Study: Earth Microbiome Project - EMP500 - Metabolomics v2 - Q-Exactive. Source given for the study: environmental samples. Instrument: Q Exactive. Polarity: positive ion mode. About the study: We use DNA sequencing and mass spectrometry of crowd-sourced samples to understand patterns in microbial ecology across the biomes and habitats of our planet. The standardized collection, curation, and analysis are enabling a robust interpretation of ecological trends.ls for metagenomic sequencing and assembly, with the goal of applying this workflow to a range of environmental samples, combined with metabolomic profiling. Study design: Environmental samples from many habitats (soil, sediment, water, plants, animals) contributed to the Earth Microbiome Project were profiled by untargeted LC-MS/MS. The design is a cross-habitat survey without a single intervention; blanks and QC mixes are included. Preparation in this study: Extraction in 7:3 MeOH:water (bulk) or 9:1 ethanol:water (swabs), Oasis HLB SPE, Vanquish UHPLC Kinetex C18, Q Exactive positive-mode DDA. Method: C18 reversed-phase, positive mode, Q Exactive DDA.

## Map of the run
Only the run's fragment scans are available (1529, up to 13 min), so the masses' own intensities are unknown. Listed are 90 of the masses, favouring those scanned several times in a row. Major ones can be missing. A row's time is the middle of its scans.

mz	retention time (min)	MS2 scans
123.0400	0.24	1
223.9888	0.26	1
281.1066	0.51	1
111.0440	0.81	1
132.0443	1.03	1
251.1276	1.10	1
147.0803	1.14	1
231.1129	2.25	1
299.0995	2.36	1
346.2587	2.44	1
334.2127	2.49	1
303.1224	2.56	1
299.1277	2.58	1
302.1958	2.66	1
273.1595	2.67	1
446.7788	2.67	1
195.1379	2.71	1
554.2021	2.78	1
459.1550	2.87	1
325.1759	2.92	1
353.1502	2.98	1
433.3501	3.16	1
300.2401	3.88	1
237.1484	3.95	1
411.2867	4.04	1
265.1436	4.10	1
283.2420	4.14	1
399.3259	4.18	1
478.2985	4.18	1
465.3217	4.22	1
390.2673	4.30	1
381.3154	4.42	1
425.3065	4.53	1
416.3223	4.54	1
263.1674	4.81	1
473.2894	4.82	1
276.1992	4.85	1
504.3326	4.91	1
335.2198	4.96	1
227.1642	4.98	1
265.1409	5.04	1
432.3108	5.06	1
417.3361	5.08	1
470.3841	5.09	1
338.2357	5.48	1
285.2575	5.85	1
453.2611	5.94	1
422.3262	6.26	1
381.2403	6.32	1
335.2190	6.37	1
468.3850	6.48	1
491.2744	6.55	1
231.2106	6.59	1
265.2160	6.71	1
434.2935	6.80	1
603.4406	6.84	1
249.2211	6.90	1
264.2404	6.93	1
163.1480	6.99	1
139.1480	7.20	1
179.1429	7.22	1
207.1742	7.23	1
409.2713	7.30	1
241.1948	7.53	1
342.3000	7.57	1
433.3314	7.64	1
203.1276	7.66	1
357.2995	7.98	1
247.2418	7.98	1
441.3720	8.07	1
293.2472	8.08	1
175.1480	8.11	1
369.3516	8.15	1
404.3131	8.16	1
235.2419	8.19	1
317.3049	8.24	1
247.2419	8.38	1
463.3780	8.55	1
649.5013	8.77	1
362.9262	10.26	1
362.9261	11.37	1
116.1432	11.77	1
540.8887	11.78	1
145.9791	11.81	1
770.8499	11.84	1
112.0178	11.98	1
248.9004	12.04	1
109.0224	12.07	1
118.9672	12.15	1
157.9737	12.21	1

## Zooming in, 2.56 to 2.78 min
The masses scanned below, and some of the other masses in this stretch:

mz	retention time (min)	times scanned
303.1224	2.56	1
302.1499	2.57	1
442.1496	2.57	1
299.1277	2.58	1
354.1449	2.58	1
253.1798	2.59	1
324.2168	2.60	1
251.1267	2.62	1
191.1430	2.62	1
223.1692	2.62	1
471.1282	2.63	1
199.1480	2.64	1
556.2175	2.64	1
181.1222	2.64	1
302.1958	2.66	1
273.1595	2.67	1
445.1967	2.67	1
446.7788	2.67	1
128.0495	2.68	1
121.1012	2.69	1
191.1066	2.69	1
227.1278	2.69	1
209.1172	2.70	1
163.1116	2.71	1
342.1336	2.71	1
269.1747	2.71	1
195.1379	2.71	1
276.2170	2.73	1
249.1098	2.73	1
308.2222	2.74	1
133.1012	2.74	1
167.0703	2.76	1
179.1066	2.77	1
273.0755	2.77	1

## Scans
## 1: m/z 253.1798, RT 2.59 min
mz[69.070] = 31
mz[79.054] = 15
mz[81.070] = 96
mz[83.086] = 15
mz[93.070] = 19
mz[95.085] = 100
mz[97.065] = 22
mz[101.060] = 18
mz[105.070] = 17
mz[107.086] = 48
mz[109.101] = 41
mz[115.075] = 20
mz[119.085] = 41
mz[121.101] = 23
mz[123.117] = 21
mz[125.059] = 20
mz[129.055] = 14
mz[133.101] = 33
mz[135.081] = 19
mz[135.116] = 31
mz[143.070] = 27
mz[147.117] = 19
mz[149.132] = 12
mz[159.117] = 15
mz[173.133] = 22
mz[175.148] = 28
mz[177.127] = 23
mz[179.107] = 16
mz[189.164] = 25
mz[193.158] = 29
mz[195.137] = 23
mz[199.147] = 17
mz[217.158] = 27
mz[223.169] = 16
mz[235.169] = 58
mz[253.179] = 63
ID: C15H25O3+; most likely C15H24O3 as [M+H]+. No structure assigned. Confidence 0.73.
Fragment ions: 253.179 C15H25O3+ (precursor) | 235.169 C15H23O2+ (loss of H2O) | 223.169 C14H23O2+ (loss of CH2O) | 217.158 C15H21O+ (loss of 2 H2O) | 199.147 C15H19+ (loss of 3 H2O) | 195.137 C12H19O2+ (loss of C3H6O) | 193.158 C13H21O+ (loss of C2H4O2) | 189.164 C14H21+ (loss of CH2O2 + H2O) | 179.107 C11H15O2+ (loss of C4H10O) | 177.127 C12H17O+ (loss of C3H8O2) | 175.148 C13H19+ (loss of C2H6O3) | 173.133 C13H17+ | 159.117 C12H15+ | 149.132 C11H17+ (loss of C4H8O3) | 147.117 C11H15+ (loss of C4H10O3) | 143.070 C7H11O3+ (loss of C8H14) | 135.081 C9H11O+ (loss of C6H14O2) | 133.101 C10H13+ (loss of C5H12O3) | 129.055 C6H9O3+ (loss of C9H16) | 125.059 C7H9O2+ (loss of C8H16O) | 123.117 C9H15+ (loss of C6H10O3) | 119.085 C9H11+ (loss of C6H14O3) | 115.075 C6H11O2+ (loss of C9H14O) | 109.101 C8H13+ (loss of C7H12O3) | 107.086 C8H11+ (loss of C7H14O3) | 105.070 C8H9+ (loss of C7H16O3) | 101.060 C5H9O2+ (loss of C10H16O) | 97.065 C6H9O+ (loss of C9H16O2) | 95.085 C7H11+ (loss of C8H14O3) | 93.070 C7H9+ (loss of C8H16O3) | 83.086 C6H11+ (loss of C9H14O3) | 81.070 C6H9+ (loss of C9H16O3) | 79.054 C6H7+ (loss of C9H18O3) | 69.070 C5H9+ (loss of C10H16O3)

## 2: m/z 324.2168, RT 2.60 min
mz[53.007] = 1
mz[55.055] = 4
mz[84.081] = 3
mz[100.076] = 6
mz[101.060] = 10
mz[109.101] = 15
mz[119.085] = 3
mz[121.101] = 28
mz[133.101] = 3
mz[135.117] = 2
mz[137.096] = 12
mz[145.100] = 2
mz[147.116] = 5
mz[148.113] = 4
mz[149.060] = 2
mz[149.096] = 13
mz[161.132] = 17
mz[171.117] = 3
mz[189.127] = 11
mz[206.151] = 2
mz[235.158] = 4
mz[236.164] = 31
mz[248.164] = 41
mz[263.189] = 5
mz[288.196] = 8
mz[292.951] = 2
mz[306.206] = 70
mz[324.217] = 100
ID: Ion formula C18H30NO4+; adduct and structure open. Confidence 0.98.
Fragment ions: 324.217 C18H30NO4+ (precursor) | 306.206 C18H28NO3+ (loss of H2O) | 288.196 C18H26NO2+ (loss of 2 H2O) | 248.164 C15H22NO2+ (loss of C3H8O2) | 236.164 C14H22NO2+ (loss of C4H8O2) | 189.127 C13H17O+ (loss of C5H13NO3) | 161.132 C12H17+ (loss of C6H13NO4) | 149.096 C10H13O+ (loss of C8H17NO3) | 148.113 C10H14N+ (loss of C8H16O4) | 147.116 C11H15+ (loss of C7H15NO4) | 137.096 C9H13O+ (loss of C9H17NO3) | 133.101 C10H13+ (loss of C8H17NO4) | 109.101 C8H13+ | 101.060 C5H9O2+ | 100.076 C5H10NO+ | 84.081 C5H10N+ | 55.055 C4H7+
Possible structures for C18H29NO4 [M+H]+ (probability): CCCN=C1OC2OC3(C)CCC4C(C)CCC(C1C)C24OO3 (13%) | CCCCN1C(=O)CC2CCC(C)C3CCC4(C)OOC23C1O4 (8%) | CC1CCC2C(C)C(=O)N(CCO)C3CC4(C)CCC1C23OO4 (6%) | CC(C)CN1C(=O)CC2CCC(C)C3CCC4(C)OOC23C1O4 (5%) | other (68%)

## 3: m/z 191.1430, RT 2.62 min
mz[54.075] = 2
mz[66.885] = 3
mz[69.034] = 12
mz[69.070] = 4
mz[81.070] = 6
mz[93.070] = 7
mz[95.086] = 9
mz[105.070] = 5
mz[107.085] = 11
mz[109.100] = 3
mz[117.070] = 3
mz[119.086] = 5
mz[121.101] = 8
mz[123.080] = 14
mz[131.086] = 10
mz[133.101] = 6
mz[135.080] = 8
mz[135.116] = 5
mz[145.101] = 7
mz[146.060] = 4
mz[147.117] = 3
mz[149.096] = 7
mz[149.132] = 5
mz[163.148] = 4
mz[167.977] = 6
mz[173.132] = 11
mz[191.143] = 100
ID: Ion formula C13H19O+; adduct and structure open. Confidence 1.00.
Fragment ions: 191.143 C13H19O+ (precursor) | 173.132 C13H17+ (loss of H2O) | 163.148 C12H19+ (loss of CO) | 149.132 C11H17+ (loss of C2H2O) | 149.096 C10H13O+ (loss of C3H6) | 147.117 C11H15+ (loss of C2H4O) | 145.101 C11H13+ (loss of C2H6O) | 135.080 C9H11O+ (loss of C4H8) | 133.101 C10H13+ (loss of C3H6O) | 131.086 C10H11+ (loss of C3H8O) | 123.080 C8H11O+ (loss of C5H8) | 119.086 C9H11+ (loss of C4H8O) | 117.070 C9H9+ (loss of C4H10O) | 109.100 C8H13+ (loss of C5H6O) | 107.085 C8H11+ (loss of C5H8O) | 105.070 C8H9+ (loss of C5H10O) | 95.086 C7H11+ (loss of C6H8O) | 93.070 C7H9+ (loss of C6H10O) | 81.070 C6H9+ (loss of C7H10O) | 69.070 C5H9+ (loss of C8H10O) | 69.034 C4H5O+ (loss of C9H14)

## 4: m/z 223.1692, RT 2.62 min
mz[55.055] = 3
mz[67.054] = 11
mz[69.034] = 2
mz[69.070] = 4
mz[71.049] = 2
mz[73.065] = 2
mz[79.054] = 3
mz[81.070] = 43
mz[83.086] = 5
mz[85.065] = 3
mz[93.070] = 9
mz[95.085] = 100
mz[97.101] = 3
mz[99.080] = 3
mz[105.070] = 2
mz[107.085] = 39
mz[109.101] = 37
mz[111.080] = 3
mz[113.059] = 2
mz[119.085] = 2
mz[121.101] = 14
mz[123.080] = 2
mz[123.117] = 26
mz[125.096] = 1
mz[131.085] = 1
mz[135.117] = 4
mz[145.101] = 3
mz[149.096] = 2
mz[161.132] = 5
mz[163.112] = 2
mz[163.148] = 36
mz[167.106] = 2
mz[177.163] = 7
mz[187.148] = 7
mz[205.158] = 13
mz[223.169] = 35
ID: Ion formula C14H23O2+; adduct and structure open. Confidence 1.00.
Fragment ions: 223.169 C14H23O2+ (precursor) | 205.158 C14H21O+ (loss of H2O) | 187.148 C14H19+ (loss of 2 H2O) | 177.163 C13H21+ (loss of CH2O2) | 163.148 C12H19+ (loss of C2H4O2) | 161.132 C12H17+ (loss of C2H6O2) | 123.117 C9H15+ (loss of C5H8O2) | 109.101 C8H13+ (loss of C6H10O2) | 107.085 C8H11+ (loss of C6H12O2) | 95.085 C7H11+ (loss of C7H12O2) | 93.070 C7H9+ (loss of C7H14O2) | 83.086 C6H11+ (loss of C8H12O2) | 81.070 C6H9+ (loss of C8H14O2) | 69.070 C5H9+ (loss of C9H14O2) | 67.054 C5H7+ (loss of C9H16O2)

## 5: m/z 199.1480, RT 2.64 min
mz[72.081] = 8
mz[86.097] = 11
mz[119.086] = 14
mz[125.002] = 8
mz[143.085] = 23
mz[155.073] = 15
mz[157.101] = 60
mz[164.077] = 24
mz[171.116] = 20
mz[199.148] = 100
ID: Losses from the precursor: C2H4 to 171.116, C3H6 to 157.101, C4H8 to 143.085. By mass alone: 171.116 C13H15+, 157.101 C12H13+, 143.085 C11H11+, 119.086 C9H11+. Formula: undetermined. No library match.

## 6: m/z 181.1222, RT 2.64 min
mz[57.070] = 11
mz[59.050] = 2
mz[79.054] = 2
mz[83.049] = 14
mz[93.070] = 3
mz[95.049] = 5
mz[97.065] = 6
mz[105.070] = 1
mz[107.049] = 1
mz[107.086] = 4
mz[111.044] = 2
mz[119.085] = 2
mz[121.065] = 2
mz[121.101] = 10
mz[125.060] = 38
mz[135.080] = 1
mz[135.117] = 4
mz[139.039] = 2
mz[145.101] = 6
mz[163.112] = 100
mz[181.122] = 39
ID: C11H17O2+; most likely C11H16O2 as [M+H]+. No structure assigned. Confidence 0.94.
Fragment ions: 181.122 C11H17O2+ (precursor) | 163.112 C11H15O+ (loss of H2O) | 145.101 C11H13+ (loss of 2 H2O) | 125.060 C7H9O2+ (loss of C4H8) | 107.086 C8H11+ (loss of C3H6O2) | 97.065 C6H9O+ (loss of C5H8O) | 95.049 C6H7O+ (loss of C5H10O) | 83.049 C5H7O+ (loss of C6H10O) | 57.070 C4H9+ (loss of C7H8O2)
Possible structures for C11H16O2 [M+H]+ (probability): 3-methyl-1-(7-oxabicyclo[2.2.1]heptan-2-yl)but-2-en-1-one, CC(C)=CC(=O)C1CC2CCC1O2 (9%) | 2,2-dimethyl-5,6,7,8-tetrahydro-3H-chromen-4-one, CC1(C)CC(=O)C2=C(CCCC2)O1 (6%) | CC(C)=CC(=O)CC1CCCC1=O (in silico) (3%) | other (82%)

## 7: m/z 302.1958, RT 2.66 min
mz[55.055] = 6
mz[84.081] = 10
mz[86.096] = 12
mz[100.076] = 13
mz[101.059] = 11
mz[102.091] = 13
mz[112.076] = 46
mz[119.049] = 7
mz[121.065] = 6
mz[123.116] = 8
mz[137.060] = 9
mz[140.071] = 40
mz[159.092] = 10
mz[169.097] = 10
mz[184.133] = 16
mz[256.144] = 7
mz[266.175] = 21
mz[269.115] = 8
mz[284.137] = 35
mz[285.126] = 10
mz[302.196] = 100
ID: Ion formula C15H28NO5+; adduct and structure open. Confidence 0.99.
Fragment ions: 302.196 C15H28NO5+ (precursor) | 266.175 C15H24NO3+ (loss of 2 H2O) | 184.133 C10H18NO2+ (loss of C5H10O3) | 140.071 C7H10NO2+ (loss of C8H18O3) | 137.060 C8H9O2+ | 123.116 C9H15+ (loss of C6H13NO5) | 121.065 C8H9O+ | 119.049 C8H7O+ | 112.076 C6H10NO+ (loss of C9H18O4) | 102.091 C5H12NO+ | 101.059 C5H9O2+ | 100.076 C5H10NO+ | 86.096 C5H12N+ | 84.081 C5H10N+ | 55.055 C4H7+

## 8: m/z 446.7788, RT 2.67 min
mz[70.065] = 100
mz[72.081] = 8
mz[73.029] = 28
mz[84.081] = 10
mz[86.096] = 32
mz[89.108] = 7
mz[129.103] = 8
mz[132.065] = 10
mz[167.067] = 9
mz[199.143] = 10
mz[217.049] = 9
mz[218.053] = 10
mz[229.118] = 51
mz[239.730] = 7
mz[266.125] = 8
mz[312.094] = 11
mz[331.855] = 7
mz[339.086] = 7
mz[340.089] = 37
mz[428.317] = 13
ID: By mass alone: 132.065 C5H10NO3+, 129.103 C6H13N2O+, 89.108 C4H13N2+, 86.096 C5H12N+, 84.081 C5H10N+, 73.029 C3H5O2+, 72.081 C4H10N+, 70.065 C4H8N+. Formula: undetermined. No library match.

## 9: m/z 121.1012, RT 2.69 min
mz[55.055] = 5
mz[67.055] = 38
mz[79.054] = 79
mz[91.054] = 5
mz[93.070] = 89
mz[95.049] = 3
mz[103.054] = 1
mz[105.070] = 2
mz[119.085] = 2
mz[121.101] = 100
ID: Ion formula C9H13+; adduct and structure open. May be an in-source fragment. Confidence 1.00.
Fragment ions: 93.070 C7H9+ (loss of C2H4) | 91.054 C7H7+ (loss of C2H6) | 79.054 C6H7+ (loss of C3H6) | 67.055 C5H7+ (loss of C4H6) | 55.055 C4H7+ (loss of C5H6)

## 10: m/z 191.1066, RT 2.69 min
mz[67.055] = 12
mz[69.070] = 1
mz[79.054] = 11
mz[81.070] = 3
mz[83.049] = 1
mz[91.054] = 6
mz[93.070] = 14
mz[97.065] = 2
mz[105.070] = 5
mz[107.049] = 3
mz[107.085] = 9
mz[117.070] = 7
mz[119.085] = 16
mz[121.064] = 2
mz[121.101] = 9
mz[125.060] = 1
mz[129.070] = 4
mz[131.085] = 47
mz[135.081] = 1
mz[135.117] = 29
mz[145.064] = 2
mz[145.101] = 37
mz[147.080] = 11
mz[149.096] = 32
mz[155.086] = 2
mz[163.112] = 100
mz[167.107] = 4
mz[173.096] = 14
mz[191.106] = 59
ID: Ion formula C12H15O2+; adduct and structure open. Confidence 1.00.
Fragment ions: 191.106 C12H15O2+ (precursor) | 173.096 C12H13O+ (loss of H2O) | 163.112 C11H15O+ (loss of CO) | 149.096 C10H13O+ (loss of C2H2O) | 147.080 C10H11O+ (loss of C2H4O) | 145.101 C11H13+ (loss of CH2O2) | 131.085 C10H11+ (loss of C2H4O2) | 129.070 C10H9+ (loss of C2H6O2) | 119.085 C9H11+ (loss of C3H4O2) | 117.070 C9H9+ (loss of C3H6O2) | 107.085 C8H11+ (loss of C4H4O2) | 105.070 C8H9+ (loss of C4H6O2) | 93.070 C7H9+ (loss of C5H6O2) | 91.054 C7H7+ (loss of C5H8O2) | 79.054 C6H7+ (loss of C6H8O2) | 67.055 C5H7+ (loss of C7H8O2)

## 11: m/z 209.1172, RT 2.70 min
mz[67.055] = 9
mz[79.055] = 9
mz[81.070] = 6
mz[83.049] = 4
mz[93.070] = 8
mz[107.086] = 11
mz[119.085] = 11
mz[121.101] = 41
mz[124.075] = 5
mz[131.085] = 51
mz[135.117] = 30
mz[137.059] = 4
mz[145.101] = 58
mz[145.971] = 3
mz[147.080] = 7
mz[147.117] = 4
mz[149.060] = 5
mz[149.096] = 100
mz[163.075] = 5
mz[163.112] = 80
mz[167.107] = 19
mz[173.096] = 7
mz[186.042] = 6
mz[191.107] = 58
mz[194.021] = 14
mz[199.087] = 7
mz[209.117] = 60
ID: [M+H-H2O]+ of C12H18O4; a weak lead is 12-hydroxyjasmonic acid, O=C(O)CC1CCC(=O)C1CC=CCCO or something close to it. Confidence 0.62.
Fragment ions: 209.117 C12H17O3+ (precursor) | 191.107 C12H15O2+ (loss of H2O) | 173.096 C12H13O+ (loss of 2 H2O) | 167.107 C10H15O2+ (loss of C2H2O) | 163.112 C11H15O+ (loss of CH2O2) | 163.075 C10H11O2+ (loss of C2H6O) | 149.096 C10H13O+ (loss of C2H4O2) | 149.060 C9H9O2+ (loss of C3H8O) | 147.080 C10H11O+ (loss of C2H6O2) | 145.101 C11H13+ (loss of CH2O2 + H2O) | 137.059 C8H9O2+ (loss of C4H8O) | 131.085 C10H11+ (loss of C2H6O3) | 119.085 C9H11+ (loss of C3H6O3) | 107.086 C8H11+ (loss of C4H6O3) | 93.070 C7H9+ (loss of C5H8O3) | 83.049 C5H7O+ (loss of C7H10O2) | 81.070 C6H9+ (loss of C6H8O3) | 79.055 C6H7+ (loss of C6H10O3) | 67.055 C5H7+ (loss of C7H10O3)
Possible structures for C12H18O4 [M+H-H2O]+ (probability): 12-hydroxyjasmonic acid, O=C(O)CC1CCC(=O)C1CC=CCCO (17%) | 4'-hydroxyjasmonic acid, CC(O)C=CCC1C(=O)CCC1CC(=O)O (6%) | other (77%)

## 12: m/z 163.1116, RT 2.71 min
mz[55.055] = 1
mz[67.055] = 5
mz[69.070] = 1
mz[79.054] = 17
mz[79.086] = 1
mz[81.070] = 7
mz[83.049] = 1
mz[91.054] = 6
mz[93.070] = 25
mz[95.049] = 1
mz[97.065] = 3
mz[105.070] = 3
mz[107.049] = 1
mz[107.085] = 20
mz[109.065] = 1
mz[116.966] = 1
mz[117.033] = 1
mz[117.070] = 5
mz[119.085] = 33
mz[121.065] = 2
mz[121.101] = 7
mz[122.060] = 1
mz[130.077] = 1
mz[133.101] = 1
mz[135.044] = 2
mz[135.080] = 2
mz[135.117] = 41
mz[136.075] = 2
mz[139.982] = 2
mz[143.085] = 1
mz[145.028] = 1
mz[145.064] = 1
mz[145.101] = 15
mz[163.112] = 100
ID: Appears at about the same time as scan 6, and the two masses fit one molecule, C11H16O2, as [M+H]+ there and [M+H-H2O]+ here. That would make the ion C11H15O+.
Fragment ions: 163.112 C11H15O+ (precursor) | 145.101 C11H13+ (loss of H2O) | 119.085 C9H11+ (loss of C2H4O) | 117.070 C9H9+ (loss of C2H6O) | 107.085 C8H11+ (loss of C3H4O) | 105.070 C8H9+ (loss of C3H6O) | 97.065 C6H9O+ (loss of C5H6) | 93.070 C7H9+ (loss of C4H6O) | 91.054 C7H7+ (loss of C4H8O) | 81.070 C6H9+ (loss of C5H6O) | 79.054 C6H7+ (loss of C5H8O) | 67.055 C5H7+ (loss of C6H8O)

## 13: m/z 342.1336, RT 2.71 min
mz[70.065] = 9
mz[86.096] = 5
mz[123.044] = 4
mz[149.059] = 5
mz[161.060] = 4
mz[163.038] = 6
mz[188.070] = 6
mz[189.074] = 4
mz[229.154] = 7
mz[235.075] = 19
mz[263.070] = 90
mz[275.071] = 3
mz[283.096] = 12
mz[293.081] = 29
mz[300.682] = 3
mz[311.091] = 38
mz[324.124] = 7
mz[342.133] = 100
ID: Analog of Chelidonine (CN1Cc2c(ccc3c2OCO3)C2C(O)Cc3cc4c(cc3C21)OCO4); mass difference -12.0000, -C. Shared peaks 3, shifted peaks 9. That gives C19H19NO5 ([M+H]+). Treat the relationship as a lead only.
Fragment ions: 342.133 C19H20NO5+ (precursor) | 311.091 C18H15O5+ (loss of CH5N) | 293.081 C18H13O4+ | 283.096 C17H15O4+ (loss of C2H5NO) | 275.071 C18H11O3+ | 263.070 C17H11O3+ | 235.075 C16H11O2+ (loss of C3H9NO3) | 188.070 C11H10NO2+ (loss of C8H10O3) | 163.038 C9H7O3+ (loss of C10H13NO2) | 161.060 C10H9O2+ (loss of C9H11NO3) | 149.059 C9H9O2+ (loss of C10H11NO3) | 123.044 C7H7O2+

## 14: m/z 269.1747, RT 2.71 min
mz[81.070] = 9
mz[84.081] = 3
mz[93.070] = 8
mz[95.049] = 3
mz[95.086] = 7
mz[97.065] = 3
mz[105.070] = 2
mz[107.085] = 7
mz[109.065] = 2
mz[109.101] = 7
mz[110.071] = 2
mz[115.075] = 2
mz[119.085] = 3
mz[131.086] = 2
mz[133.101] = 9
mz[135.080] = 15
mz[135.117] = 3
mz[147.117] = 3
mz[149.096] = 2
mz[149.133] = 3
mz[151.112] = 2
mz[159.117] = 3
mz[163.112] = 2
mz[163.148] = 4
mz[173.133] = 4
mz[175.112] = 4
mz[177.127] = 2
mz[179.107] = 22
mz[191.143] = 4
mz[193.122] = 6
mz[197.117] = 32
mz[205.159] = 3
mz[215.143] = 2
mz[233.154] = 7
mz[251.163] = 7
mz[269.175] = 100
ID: C15H25O4+; most likely C15H24O4 as [M+H]+. No structure assigned. Confidence 0.85.
Fragment ions: 269.175 C15H25O4+ (precursor) | 233.154 C15H21O2+ (loss of 2 H2O) | 215.143 C15H19O+ (loss of 3 H2O) | 205.159 C14H21O+ (loss of CH2O2 + H2O) | 197.117 C11H17O3+ (loss of C4H8O) | 193.122 C12H17O2+ (loss of C3H8O2) | 191.143 C13H19O+ (loss of C2H6O3) | 179.107 C11H15O2+ (loss of C4H10O2) | 177.127 C12H17O+ (loss of C3H8O3) | 175.112 C12H15O+ | 173.133 C13H17+ | 163.148 C12H19+ (loss of C3H6O4) | 163.112 C11H15O+ (loss of C4H10O3) | 159.117 C12H15+ | 151.112 C10H15O+ (loss of C5H10O3) | 149.133 C11H17+ (loss of C4H8O4) | 149.096 C10H13O+ (loss of C5H12O3) | 147.117 C11H15+ (loss of C4H10O4) | 135.080 C9H11O+ (loss of C6H14O3) | 133.101 C10H13+ (loss of C5H12O4) | 131.086 C10H11+ | 119.085 C9H11+ (loss of C6H14O4) | 115.075 C6H11O2+ (loss of C9H14O2) | 109.101 C8H13+ (loss of C7H12O4) | 109.065 C7H9O+ (loss of C8H16O3) | 107.085 C8H11+ (loss of C7H14O4) | 105.070 C8H9+ (loss of C7H16O4) | 97.065 C6H9O+ (loss of C9H16O3) | 95.086 C7H11+ (loss of C8H14O4) | 95.049 C6H7O+ (loss of C9H18O3) | 93.070 C7H9+ (loss of C8H16O4) | 81.070 C6H9+ (loss of C9H16O4)

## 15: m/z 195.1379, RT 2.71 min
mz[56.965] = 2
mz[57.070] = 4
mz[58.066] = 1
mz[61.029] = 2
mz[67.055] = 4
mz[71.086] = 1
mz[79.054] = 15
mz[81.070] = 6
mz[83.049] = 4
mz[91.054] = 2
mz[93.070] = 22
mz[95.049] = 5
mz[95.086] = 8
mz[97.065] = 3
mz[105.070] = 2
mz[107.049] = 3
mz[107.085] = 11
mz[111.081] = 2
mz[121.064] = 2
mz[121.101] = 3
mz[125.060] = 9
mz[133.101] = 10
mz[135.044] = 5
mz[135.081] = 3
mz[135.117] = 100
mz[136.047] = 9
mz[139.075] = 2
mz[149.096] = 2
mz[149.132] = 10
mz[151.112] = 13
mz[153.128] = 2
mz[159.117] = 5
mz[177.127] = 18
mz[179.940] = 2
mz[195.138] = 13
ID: Ion formula C12H19O2+; adduct and structure open. Confidence 1.00.
Fragment ions: 195.138 C12H19O2+ (precursor) | 177.127 C12H17O+ (loss of H2O) | 159.117 C12H15+ (loss of 2 H2O) | 151.112 C10H15O+ (loss of C2H4O) | 149.132 C11H17+ (loss of CH2O2) | 133.101 C10H13+ (loss of C2H6O2) | 125.060 C7H9O2+ (loss of C5H10) | 107.085 C8H11+ (loss of C4H8O2) | 95.086 C7H11+ (loss of C5H8O2) | 95.049 C6H7O+ (loss of C6H12O) | 93.070 C7H9+ (loss of C5H10O2) | 81.070 C6H9+ (loss of C6H10O2) | 79.054 C6H7+ (loss of C6H12O2) | 67.055 C5H7+ (loss of C7H12O2) | 57.070 C4H9+ (loss of C8H10O2)

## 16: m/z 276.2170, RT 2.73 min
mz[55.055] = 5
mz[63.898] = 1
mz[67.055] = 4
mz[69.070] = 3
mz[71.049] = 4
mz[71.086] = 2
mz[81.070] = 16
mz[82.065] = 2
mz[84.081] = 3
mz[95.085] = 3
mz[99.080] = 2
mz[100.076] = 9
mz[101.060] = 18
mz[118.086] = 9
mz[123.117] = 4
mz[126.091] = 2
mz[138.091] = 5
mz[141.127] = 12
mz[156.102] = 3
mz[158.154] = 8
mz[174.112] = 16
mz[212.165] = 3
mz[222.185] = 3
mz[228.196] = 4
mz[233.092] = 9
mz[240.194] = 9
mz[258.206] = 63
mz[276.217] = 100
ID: C14H30NO4+; most likely C14H29NO4 as [M+H]+. No structure assigned. Confidence 0.96.
Fragment ions: 276.217 C14H30NO4+ (precursor) | 258.206 C14H28NO3+ (loss of H2O) | 228.196 C13H26NO2+ (loss of CH4O2) | 222.185 C14H24NO+ (loss of 3 H2O) | 212.165 C12H22NO2+ | 174.112 C8H16NO3+ (loss of C6H14O) | 158.154 C9H20NO+ (loss of C5H10O3) | 141.127 C9H17O+ (loss of C5H13NO3) | 138.091 C8H12NO+ | 123.117 C9H15+ | 118.086 C5H12NO2+ (loss of C9H18O2) | 101.060 C5H9O2+ (loss of C9H21NO2) | 100.076 C5H10NO+ (loss of C9H20O3) | 95.085 C7H11+ | 84.081 C5H10N+ (loss of C9H20O4) | 81.070 C6H9+ | 71.049 C4H7O+ | 69.070 C5H9+ | 67.055 C5H7+ | 55.055 C4H7+

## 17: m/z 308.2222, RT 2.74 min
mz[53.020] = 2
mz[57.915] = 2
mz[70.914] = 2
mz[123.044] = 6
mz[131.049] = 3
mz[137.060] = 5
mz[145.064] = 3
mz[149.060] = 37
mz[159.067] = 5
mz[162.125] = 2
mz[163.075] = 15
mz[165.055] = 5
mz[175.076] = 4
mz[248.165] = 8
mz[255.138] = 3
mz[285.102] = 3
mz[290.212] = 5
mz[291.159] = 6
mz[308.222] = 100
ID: C18H30NO3+; most likely C18H29NO3 as [M+H]+. No structure assigned. Confidence 0.88.
Fragment ions: 308.222 C18H30NO3+ (precursor) | 290.212 C18H28NO2+ (loss of H2O) | 248.165 C15H22NO2+ (loss of C3H8O) | 165.055 C9H9O3+ (loss of C9H21N) | 163.075 C10H11O2+ (loss of C8H19NO) | 159.067 C10H9NO+• | 149.060 C9H9O2+ (loss of C9H21NO) | 145.064 C10H9O+ | 137.060 C8H9O2+ (loss of C10H21NO) | 131.049 C9H7O+ | 123.044 C7H7O2+ (loss of C11H23NO)
Possible structures for C18H29NO3 [M+H]+ (probability): Betaxolol, CC(C)NCC(O)COc1ccc(CCOCC2CC2)cc1 (24%) | CCCCCCCCCNC(Cc1ccc(O)cc1)C(=O)O (5%) | CCCCCCCC(C)NC(Cc1ccc(O)cc1)C(=O)O (3%) | other (68%)

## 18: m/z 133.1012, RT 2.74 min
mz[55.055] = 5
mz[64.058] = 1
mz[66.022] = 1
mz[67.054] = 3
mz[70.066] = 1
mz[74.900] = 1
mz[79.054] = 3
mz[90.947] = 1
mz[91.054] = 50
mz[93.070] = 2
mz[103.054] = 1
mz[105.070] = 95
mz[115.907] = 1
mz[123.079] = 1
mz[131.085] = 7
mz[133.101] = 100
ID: Ion formula C10H13+; adduct and structure open. Confidence 1.00.
Fragment ions: 133.101 C10H13+ (precursor) | 105.070 C8H9+ (loss of C2H4) | 91.054 C7H7+ (loss of C3H6) | 55.055 C4H7+ (loss of C6H6)

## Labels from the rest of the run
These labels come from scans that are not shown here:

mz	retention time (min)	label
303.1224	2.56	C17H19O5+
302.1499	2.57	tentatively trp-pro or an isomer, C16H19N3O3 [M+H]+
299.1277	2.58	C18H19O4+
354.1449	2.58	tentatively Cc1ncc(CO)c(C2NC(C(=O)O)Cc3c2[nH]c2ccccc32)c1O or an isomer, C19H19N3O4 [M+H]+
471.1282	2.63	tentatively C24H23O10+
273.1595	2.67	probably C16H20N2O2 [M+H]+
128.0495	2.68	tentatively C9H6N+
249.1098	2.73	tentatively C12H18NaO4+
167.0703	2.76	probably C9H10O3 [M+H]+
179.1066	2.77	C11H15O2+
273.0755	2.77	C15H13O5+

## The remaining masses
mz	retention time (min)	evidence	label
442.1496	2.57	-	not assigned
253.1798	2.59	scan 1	probably C15H24O3 [M+H]+
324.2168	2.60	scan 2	C18H30NO4+
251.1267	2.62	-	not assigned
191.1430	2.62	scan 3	C13H19O+
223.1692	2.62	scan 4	C14H23O2+
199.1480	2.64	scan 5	not assigned
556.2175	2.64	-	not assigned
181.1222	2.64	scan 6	probably C11H16O2 [M+H]+
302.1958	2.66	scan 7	C15H28NO5+
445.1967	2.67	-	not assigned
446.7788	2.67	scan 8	not assigned
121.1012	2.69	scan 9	C9H13+
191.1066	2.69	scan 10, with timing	probably [M+H-2H2O]+ of the molecule that gives 209.1172 (tentatively 12-hydroxyjasmonic acid or an isomer)
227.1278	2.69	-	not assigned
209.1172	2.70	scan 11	tentatively 12-hydroxyjasmonic acid or an isomer, C12H18O4 [M+H-H2O]+
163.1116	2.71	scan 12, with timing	probably [M+H-H2O]+ of the molecule that gives 181.1222 (C11H16O2)
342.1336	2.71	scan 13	probably C19H19NO5 [M+H]+
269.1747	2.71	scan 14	probably C15H24O4 [M+H]+
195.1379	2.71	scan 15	C12H19O2+
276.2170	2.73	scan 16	probably C14H29NO4 [M+H]+
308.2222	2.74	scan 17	probably C18H29NO3 [M+H]+
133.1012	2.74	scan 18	C10H13+

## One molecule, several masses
- At 2.64 min, 2 masses probably come from one molecule, C11H16O2: 181.1222 [M+H]+ and 163.1116 [M+H-H2O]+.
- At 2.70 min, 2 masses probably come from one molecule, tentatively 12-hydroxyjasmonic acid or an isomer (C12H18O4): 209.1172 [M+H-H2O]+ and 191.1066 [M+H-2H2O]+.